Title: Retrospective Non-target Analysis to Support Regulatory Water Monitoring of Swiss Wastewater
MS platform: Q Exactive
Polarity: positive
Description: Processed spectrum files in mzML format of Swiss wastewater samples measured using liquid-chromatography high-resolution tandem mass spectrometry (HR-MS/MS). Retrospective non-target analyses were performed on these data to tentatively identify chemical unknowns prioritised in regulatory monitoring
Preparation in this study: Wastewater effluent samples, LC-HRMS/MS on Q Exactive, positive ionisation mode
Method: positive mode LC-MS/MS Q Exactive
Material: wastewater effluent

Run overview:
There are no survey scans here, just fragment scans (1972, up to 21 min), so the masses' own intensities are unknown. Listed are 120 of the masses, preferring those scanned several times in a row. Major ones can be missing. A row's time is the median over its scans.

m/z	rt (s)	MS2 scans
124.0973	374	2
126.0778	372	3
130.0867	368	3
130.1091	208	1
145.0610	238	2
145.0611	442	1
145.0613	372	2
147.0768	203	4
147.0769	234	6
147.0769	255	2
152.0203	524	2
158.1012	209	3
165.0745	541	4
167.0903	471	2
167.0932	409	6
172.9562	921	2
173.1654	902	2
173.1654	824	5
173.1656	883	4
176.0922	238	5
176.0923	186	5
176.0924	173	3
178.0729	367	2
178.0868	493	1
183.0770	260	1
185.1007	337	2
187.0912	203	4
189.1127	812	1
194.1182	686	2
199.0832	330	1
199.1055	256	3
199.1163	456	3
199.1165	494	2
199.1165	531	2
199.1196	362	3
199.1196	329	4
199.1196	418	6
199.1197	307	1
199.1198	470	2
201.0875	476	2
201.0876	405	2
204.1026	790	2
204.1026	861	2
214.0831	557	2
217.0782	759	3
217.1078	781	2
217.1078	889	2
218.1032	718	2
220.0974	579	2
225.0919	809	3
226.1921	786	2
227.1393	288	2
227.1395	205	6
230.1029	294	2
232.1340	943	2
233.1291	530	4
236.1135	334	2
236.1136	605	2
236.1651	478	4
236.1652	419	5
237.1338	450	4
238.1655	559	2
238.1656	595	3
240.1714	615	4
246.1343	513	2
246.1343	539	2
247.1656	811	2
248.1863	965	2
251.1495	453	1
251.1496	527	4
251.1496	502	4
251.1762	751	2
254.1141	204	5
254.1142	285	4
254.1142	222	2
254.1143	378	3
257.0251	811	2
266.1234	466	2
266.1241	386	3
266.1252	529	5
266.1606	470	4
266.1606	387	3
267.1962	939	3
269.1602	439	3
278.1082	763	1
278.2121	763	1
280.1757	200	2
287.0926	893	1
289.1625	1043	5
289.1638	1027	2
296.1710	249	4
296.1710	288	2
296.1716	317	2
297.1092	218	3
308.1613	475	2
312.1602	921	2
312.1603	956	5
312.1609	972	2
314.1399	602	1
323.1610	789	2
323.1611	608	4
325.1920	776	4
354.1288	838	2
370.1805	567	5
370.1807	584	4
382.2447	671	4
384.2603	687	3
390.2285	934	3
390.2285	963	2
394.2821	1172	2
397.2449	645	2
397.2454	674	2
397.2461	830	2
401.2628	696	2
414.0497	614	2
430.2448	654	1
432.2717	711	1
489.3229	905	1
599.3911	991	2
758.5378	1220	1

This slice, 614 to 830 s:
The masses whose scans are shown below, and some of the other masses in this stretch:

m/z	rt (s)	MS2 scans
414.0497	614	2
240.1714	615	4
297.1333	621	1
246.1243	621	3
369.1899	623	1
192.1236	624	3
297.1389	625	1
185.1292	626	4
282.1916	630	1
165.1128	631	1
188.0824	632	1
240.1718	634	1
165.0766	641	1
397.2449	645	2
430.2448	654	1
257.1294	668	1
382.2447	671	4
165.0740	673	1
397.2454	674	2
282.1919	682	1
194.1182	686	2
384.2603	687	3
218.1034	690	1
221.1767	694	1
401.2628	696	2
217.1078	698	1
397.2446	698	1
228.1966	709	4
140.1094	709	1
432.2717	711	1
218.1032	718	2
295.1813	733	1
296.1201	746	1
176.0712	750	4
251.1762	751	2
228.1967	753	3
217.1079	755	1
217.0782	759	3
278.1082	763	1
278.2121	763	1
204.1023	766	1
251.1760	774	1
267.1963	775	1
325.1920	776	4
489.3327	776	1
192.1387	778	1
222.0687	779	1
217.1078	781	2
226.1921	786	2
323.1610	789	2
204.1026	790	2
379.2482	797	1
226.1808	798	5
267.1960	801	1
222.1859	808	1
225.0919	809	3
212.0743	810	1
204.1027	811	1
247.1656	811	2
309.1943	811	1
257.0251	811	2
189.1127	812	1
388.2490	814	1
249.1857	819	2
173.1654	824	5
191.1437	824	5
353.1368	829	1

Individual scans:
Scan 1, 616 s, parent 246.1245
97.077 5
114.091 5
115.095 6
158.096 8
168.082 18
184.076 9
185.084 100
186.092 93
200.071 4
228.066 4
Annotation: Candidate ion formulas, none certain: C13H16N3O2+ 0.86. The first would be C13H15N3O2 as [M+H]+. Under C13H16N3O2+: assigned ions: 200.071 C12H10NO2+, 186.092 C12H12NO+, 184.076 C12H10NO+, 168.082 C12H10N+, 158.096 C11H12N+, 114.091 C6H12NO+, 97.077 C5H9N2+. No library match.

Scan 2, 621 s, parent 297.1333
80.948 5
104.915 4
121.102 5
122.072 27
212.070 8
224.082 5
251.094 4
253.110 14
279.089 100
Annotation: Low-mass fragments fit 122.072 C6H8N3+, 121.102 C9H13+. Formula: undetermined. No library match.

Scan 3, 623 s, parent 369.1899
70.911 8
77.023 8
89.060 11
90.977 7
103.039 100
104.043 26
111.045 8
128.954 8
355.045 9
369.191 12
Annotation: Low-mass fragments fit 111.045 C6H7O2+, 103.039 C4H7O3+, 89.060 C4H9O2+, 77.023 C2H5O3+. Formula: undetermined. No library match.

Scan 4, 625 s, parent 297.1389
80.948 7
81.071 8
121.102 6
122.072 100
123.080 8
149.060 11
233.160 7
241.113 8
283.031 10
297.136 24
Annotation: Candidate ion formulas, none certain: C13H21N4O2S+ 0.51. The first would be C13H20N4O2S as [M+H]+. Under C13H21N4O2S+: peaks explained: 241.113 C10H17N4OS+, 149.060 C9H9O2+, 123.080 C8H11O+, 122.072 C6H8N3+, 121.102 C9H13+, 81.071 C6H9+. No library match.

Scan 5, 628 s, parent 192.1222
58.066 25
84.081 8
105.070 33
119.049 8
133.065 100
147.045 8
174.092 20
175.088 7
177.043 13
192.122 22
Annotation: Low-mass fragments fit 84.081 C5H10N+, 58.066 C3H8N+. Formula: undetermined. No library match.

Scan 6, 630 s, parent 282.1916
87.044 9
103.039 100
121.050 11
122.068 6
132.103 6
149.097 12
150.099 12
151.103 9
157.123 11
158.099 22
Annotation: Ion formula probably C12H28NO6+. Another ion of the same compound would help confirm this. Confidence 0.58.
Peak assignments: m/z 157.123 C9H17O2+; m/z 149.097 C10H13O+; m/z 121.050 C4H9O4+; m/z 103.039 C4H7O3+; m/z 87.044 C4H7O2+

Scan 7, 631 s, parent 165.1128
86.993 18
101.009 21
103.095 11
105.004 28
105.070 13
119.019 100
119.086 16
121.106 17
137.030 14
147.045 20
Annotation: Ion formula probably C7H17O4+. This spectrum alone may not be enough to confirm it. Much of the strong signal is not assigned to this ion.

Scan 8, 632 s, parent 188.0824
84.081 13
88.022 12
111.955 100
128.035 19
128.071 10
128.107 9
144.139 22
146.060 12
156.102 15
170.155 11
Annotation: Low-mass fragments fit 128.107 C7H14NO+, 84.081 C5H10N+. Formula: undetermined. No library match.

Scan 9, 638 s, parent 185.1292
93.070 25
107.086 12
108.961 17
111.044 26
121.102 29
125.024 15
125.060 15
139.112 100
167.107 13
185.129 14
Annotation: Ion formula probably C9H17N2O2+. This spectrum alone may not be enough to confirm it.

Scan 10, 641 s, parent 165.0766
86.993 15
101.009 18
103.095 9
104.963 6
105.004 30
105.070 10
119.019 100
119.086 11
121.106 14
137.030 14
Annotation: Formula: undetermined. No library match.

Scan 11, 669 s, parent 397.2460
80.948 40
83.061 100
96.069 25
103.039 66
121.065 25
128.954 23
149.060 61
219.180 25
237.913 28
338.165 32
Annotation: Low-mass fragments fit 121.065 C8H9O+, 103.039 C4H7O3+, 83.061 C4H7N2+. Formula: undetermined. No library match.

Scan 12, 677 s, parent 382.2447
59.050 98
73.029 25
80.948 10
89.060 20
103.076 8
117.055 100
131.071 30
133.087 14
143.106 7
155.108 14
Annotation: C17H36NO8+; most likely C17H32O8 as [M+NH4]+. No structure assigned. Confidence 0.92.
Peak assignments: m/z 155.108 C9H15O2+; m/z 143.106 C8H15O2+; m/z 133.087 C6H13O3+; m/z 131.071 C6H11O3+; m/z 117.055 C5H9O3+; m/z 103.076 C5H11O2+; m/z 89.060 C4H9O2+; m/z 73.029 C3H5O2+; m/z 59.050 C3H7O+

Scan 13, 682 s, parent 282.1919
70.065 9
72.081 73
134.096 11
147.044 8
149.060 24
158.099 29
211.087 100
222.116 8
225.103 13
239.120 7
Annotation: Ion formula C12H28NO6+; adduct and structure open. This scan alone may not settle the call.

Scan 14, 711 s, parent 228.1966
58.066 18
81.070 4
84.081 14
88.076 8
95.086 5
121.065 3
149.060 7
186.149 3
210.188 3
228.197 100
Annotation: C13H26NO2+; most likely C13H25NO2 as [M+H]+. No structure assigned. Confidence 0.75.
Peak assignments: m/z 228.197 C13H26NO2+ precursor; m/z 186.149 C10H20NO2+ loss of C3H6; m/z 121.065 C8H9O+; m/z 95.086 C7H11+; m/z 88.076 C4H10NO+; m/z 84.081 C5H10N+; m/z 81.070 C6H9+; m/z 58.066 C3H8N+

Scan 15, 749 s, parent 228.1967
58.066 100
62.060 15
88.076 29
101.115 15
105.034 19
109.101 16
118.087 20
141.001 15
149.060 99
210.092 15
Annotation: Ion formula C13H26NO2+; adduct and structure open. Confidence 1.00.
Peak assignments: m/z 118.087 C5H12NO2+; m/z 109.101 C8H13+; m/z 88.076 C4H10NO+; m/z 62.060 C2H8NO+; m/z 58.066 C3H8N+

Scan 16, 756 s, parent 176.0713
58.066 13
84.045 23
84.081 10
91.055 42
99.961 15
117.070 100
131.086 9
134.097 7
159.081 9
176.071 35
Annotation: Ion formula C10H10NO2+; adduct and structure open. Confidence 0.97.
Peak assignments: m/z 176.071 C10H10NO2+ precursor; m/z 117.070 C9H9+ loss of CHNO2; m/z 91.055 C7H7+ loss of C3H3NO2; m/z 84.045 C4H6NO+ loss of C6H4O

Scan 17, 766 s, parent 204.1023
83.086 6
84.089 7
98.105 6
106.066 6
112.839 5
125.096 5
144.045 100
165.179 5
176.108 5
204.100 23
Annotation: Ion formula C12H14NO2+; adduct and structure open. Confidence 0.99.
Peak assignments: m/z 204.100 C12H14NO2+ precursor; m/z 176.108 C11H14NO+ loss of CO; m/z 144.045 C9H6NO+ loss of C3H8O; m/z 106.066 C7H8N+ loss of C5H6O2; m/z 83.086 C6H11+

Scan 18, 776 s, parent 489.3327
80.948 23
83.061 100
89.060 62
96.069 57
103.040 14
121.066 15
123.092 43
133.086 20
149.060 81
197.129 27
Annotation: Low-mass fragments fit 133.086 C6H13O3+, 123.092 C7H11N2+, 103.040 C4H7O3+, 89.060 C4H9O2+, 83.061 C4H7N2+. Formula: undetermined. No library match.

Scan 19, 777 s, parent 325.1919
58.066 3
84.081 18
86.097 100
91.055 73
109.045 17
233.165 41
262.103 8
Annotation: Ion formula C20H25N2O2+; adduct and structure open. Confidence 0.99.
Peak assignments: m/z 233.165 C14H21N2O+ loss of C6H4O; m/z 91.055 C7H7+; m/z 86.097 C5H12N+; m/z 84.081 C5H10N+

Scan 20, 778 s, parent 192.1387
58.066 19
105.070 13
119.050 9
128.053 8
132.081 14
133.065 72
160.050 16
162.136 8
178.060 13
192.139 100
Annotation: Ion formula C12H18NO+; adduct and structure open. Confidence 1.00.
Peak assignments: m/z 192.139 C12H18NO+ precursor; m/z 133.065 C9H9O+ loss of C3H9N; m/z 132.081 C9H10N+ loss of C3H8O; m/z 119.050 C8H7O+ loss of C4H11N; m/z 105.070 C8H9+ loss of C4H9NO; m/z 58.066 C3H8N+

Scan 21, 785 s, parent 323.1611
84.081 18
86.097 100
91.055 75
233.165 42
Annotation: C16H23N2O5+; most likely C16H22N2O5 as [M+H]+. No structure assigned. Confidence 0.81.
Peak assignments: m/z 233.165 C14H21N2O+ loss of C2H2O4; m/z 91.055 C7H7+; m/z 86.097 C5H12N+; m/z 84.081 C5H10N+

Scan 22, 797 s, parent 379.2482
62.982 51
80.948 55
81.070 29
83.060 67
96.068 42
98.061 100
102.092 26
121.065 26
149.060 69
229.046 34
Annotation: Low-mass fragments fit 121.065 C8H9O+, 102.092 C5H12NO+, 98.061 C5H8NO+, 83.060 C4H7N2+, 81.070 C6H9+. Formula: undetermined. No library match.

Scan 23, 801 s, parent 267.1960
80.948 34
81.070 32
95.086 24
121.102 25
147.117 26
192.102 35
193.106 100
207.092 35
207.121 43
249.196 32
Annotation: Ion formula probably C16H27O3+. This spectrum alone may not be enough to confirm it.

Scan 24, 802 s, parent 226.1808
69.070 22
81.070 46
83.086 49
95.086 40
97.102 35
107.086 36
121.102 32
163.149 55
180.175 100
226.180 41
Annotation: Ion formula C13H24NO2+; adduct and structure open. Confidence 1.00.
Chance of each structure: 13-amino-13-oxotridecanoic acid, NC(=O)CCCCCCCCCCCC(=O)O as [M+H-H2O]+ (in silico) 9%; azacyclotetradecane-2,14-dione, O=C1CCCCCCCCCCCC(=O)N1 as [M+H]+ 3%; 12-(methylamino)-12-oxododecanoic acid, CNC(=O)CCCCCCCCCCC(=O)O as [M+H-H2O]+ 3%; not listed 85%
Peak assignments: m/z 226.180 C13H24NO2+ precursor; m/z 180.175 C12H22N+ loss of CH2O2; m/z 163.149 C12H19+ loss of CH5NO2; m/z 121.102 C9H13+; m/z 107.086 C8H11+; m/z 97.102 C7H13+; m/z 95.086 C7H11+; m/z 83.086 C6H11+; m/z 81.070 C6H9+; m/z 69.070 C5H9+

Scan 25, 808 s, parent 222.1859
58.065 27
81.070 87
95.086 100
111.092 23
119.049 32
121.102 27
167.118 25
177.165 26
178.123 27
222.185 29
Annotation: Ion formula C14H24NO+; adduct and structure open. Confidence 0.99.
Peak assignments: m/z 222.185 C14H24NO+ precursor; m/z 178.123 C11H16NO+ loss of C3H8; m/z 177.165 C13H21+ loss of CH3NO; m/z 121.102 C9H13+; m/z 119.049 C8H7O+; m/z 95.086 C7H11+; m/z 81.070 C6H9+; m/z 58.065 C3H8N+

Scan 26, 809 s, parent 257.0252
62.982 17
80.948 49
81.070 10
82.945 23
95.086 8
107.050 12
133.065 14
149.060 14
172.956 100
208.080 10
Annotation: Formula: undetermined. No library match.

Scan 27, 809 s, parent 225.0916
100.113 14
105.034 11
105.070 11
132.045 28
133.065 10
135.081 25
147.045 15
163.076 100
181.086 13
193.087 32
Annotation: C15H13O2+; most likely C15H12O2 as [M+H]+. No structure assigned.

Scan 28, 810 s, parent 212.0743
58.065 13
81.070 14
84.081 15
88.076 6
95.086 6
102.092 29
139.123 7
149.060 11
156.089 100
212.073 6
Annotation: Low-mass fragments fit 95.086 C7H11+, 88.076 C4H10NO+, 84.081 C5H10N+, 81.070 C6H9+, 58.065 C3H8N+. Formula: undetermined. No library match.

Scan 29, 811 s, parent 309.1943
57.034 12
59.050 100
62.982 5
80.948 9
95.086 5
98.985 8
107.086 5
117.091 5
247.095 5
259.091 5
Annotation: Low-mass fragments fit 117.091 C6H13O2+, 95.086 C7H11+, 59.050 C3H7O+, 57.034 C3H5O+. Formula: undetermined. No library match.

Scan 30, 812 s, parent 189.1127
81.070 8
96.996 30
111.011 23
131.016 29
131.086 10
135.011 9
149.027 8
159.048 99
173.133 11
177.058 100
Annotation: Low-mass fragments fit 81.070 C6H9+. Formula: undetermined. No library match.

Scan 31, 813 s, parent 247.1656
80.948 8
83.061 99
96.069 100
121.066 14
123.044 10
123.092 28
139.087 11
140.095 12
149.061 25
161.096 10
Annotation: Low-mass fragments fit 83.061 C4H7N2+. Candidate ion formulas, none certain: C11H23N2O4+ 0.33. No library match.

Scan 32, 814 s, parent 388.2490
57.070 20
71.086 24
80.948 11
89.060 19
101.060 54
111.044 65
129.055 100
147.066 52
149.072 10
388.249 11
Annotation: Candidate ion formulas, none certain: C23H34NO4+ 0.81. Under C23H34NO4+: assigned product ions: 147.066 C6H11O4+, 129.055 C6H9O3+, 111.044 C6H7O2+, 101.060 C5H9O2+, 71.086 C5H11+, 57.070 C4H9+. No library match.

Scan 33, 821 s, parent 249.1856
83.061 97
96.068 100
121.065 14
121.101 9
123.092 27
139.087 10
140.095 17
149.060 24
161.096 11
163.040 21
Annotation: Ion formula C16H25O2+; adduct and structure open. This scan alone may not settle the call.

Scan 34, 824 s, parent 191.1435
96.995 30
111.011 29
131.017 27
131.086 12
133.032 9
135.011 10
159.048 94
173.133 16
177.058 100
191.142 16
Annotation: Ion formula probably C13H19O+. Much of the strong signal is not assigned to this ion.

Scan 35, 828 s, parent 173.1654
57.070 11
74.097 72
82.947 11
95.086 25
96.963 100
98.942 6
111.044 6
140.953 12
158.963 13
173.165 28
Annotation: Ion formula C9H21N2O+; adduct and structure open.

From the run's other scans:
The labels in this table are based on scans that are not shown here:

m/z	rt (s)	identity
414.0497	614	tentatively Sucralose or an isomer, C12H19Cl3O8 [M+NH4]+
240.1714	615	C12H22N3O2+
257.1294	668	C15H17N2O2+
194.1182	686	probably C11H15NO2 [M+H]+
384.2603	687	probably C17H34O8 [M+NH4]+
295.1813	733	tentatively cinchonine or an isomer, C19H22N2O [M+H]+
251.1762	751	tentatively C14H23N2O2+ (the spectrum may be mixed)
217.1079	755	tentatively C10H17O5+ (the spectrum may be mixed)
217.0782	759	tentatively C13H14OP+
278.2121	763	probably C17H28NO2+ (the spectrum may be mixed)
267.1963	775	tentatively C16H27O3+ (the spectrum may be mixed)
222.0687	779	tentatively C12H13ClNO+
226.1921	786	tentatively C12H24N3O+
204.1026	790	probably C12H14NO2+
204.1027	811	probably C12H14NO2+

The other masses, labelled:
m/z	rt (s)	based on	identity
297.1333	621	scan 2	unknown
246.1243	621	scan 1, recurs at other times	unknown (perhaps background, or a peak's tail)
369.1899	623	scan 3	unknown
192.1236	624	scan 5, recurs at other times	unknown (perhaps background, or a peak's tail)
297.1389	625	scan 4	unknown
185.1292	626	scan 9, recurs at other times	tentatively C9H17N2O2+ (perhaps background, or a peak's tail)
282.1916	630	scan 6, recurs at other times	tentatively C12H28NO6+ (perhaps background, or a peak's tail)
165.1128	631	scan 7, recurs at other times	tentatively C7H17O4+ (the spectrum may be mixed) (perhaps background, or a peak's tail)
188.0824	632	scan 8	unknown
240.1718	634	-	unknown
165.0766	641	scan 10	unknown
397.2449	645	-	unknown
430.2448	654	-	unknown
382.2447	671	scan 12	probably C17H32O8 [M+NH4]+
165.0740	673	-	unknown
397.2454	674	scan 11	unknown
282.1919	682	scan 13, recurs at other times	probably C12H28NO6+ (perhaps background, or a peak's tail)
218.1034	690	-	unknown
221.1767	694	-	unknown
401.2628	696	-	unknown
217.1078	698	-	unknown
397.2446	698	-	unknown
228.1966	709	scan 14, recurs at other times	probably C13H25NO2 [M+H]+ (perhaps background, or a peak's tail)
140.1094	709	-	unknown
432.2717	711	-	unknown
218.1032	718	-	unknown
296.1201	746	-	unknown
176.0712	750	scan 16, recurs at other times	C10H10NO2+ (perhaps background, or a peak's tail)
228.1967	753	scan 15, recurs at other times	C13H26NO2+ (perhaps background, or a peak's tail)
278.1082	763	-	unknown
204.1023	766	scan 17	C12H14NO2+
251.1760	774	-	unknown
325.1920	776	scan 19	C20H25N2O2+
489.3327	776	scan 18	unknown
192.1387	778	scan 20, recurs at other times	C12H18NO+ (perhaps background, or a peak's tail)
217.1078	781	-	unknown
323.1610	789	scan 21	probably C16H22N2O5 [M+H]+
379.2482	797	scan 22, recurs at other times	unknown (perhaps background, or a peak's tail)
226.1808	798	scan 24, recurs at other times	C13H24NO2+ (perhaps background, or a peak's tail)
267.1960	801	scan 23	tentatively C16H27O3+
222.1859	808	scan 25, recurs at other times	C14H24NO+ (perhaps background, or a peak's tail)
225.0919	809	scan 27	probably C15H12O2 [M+H]+
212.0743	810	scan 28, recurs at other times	unknown (perhaps background, or a peak's tail)
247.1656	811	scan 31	unknown
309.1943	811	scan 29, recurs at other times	unknown (perhaps background, or a peak's tail)
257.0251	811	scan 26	unknown
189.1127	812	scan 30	unknown
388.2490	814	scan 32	unknown
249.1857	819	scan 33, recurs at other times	probably C16H25O2+ (perhaps background, or a peak's tail)
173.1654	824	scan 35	probably C9H21N2O+
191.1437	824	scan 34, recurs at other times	tentatively C13H19O+ (the spectrum may be mixed) (perhaps background, or a peak's tail)
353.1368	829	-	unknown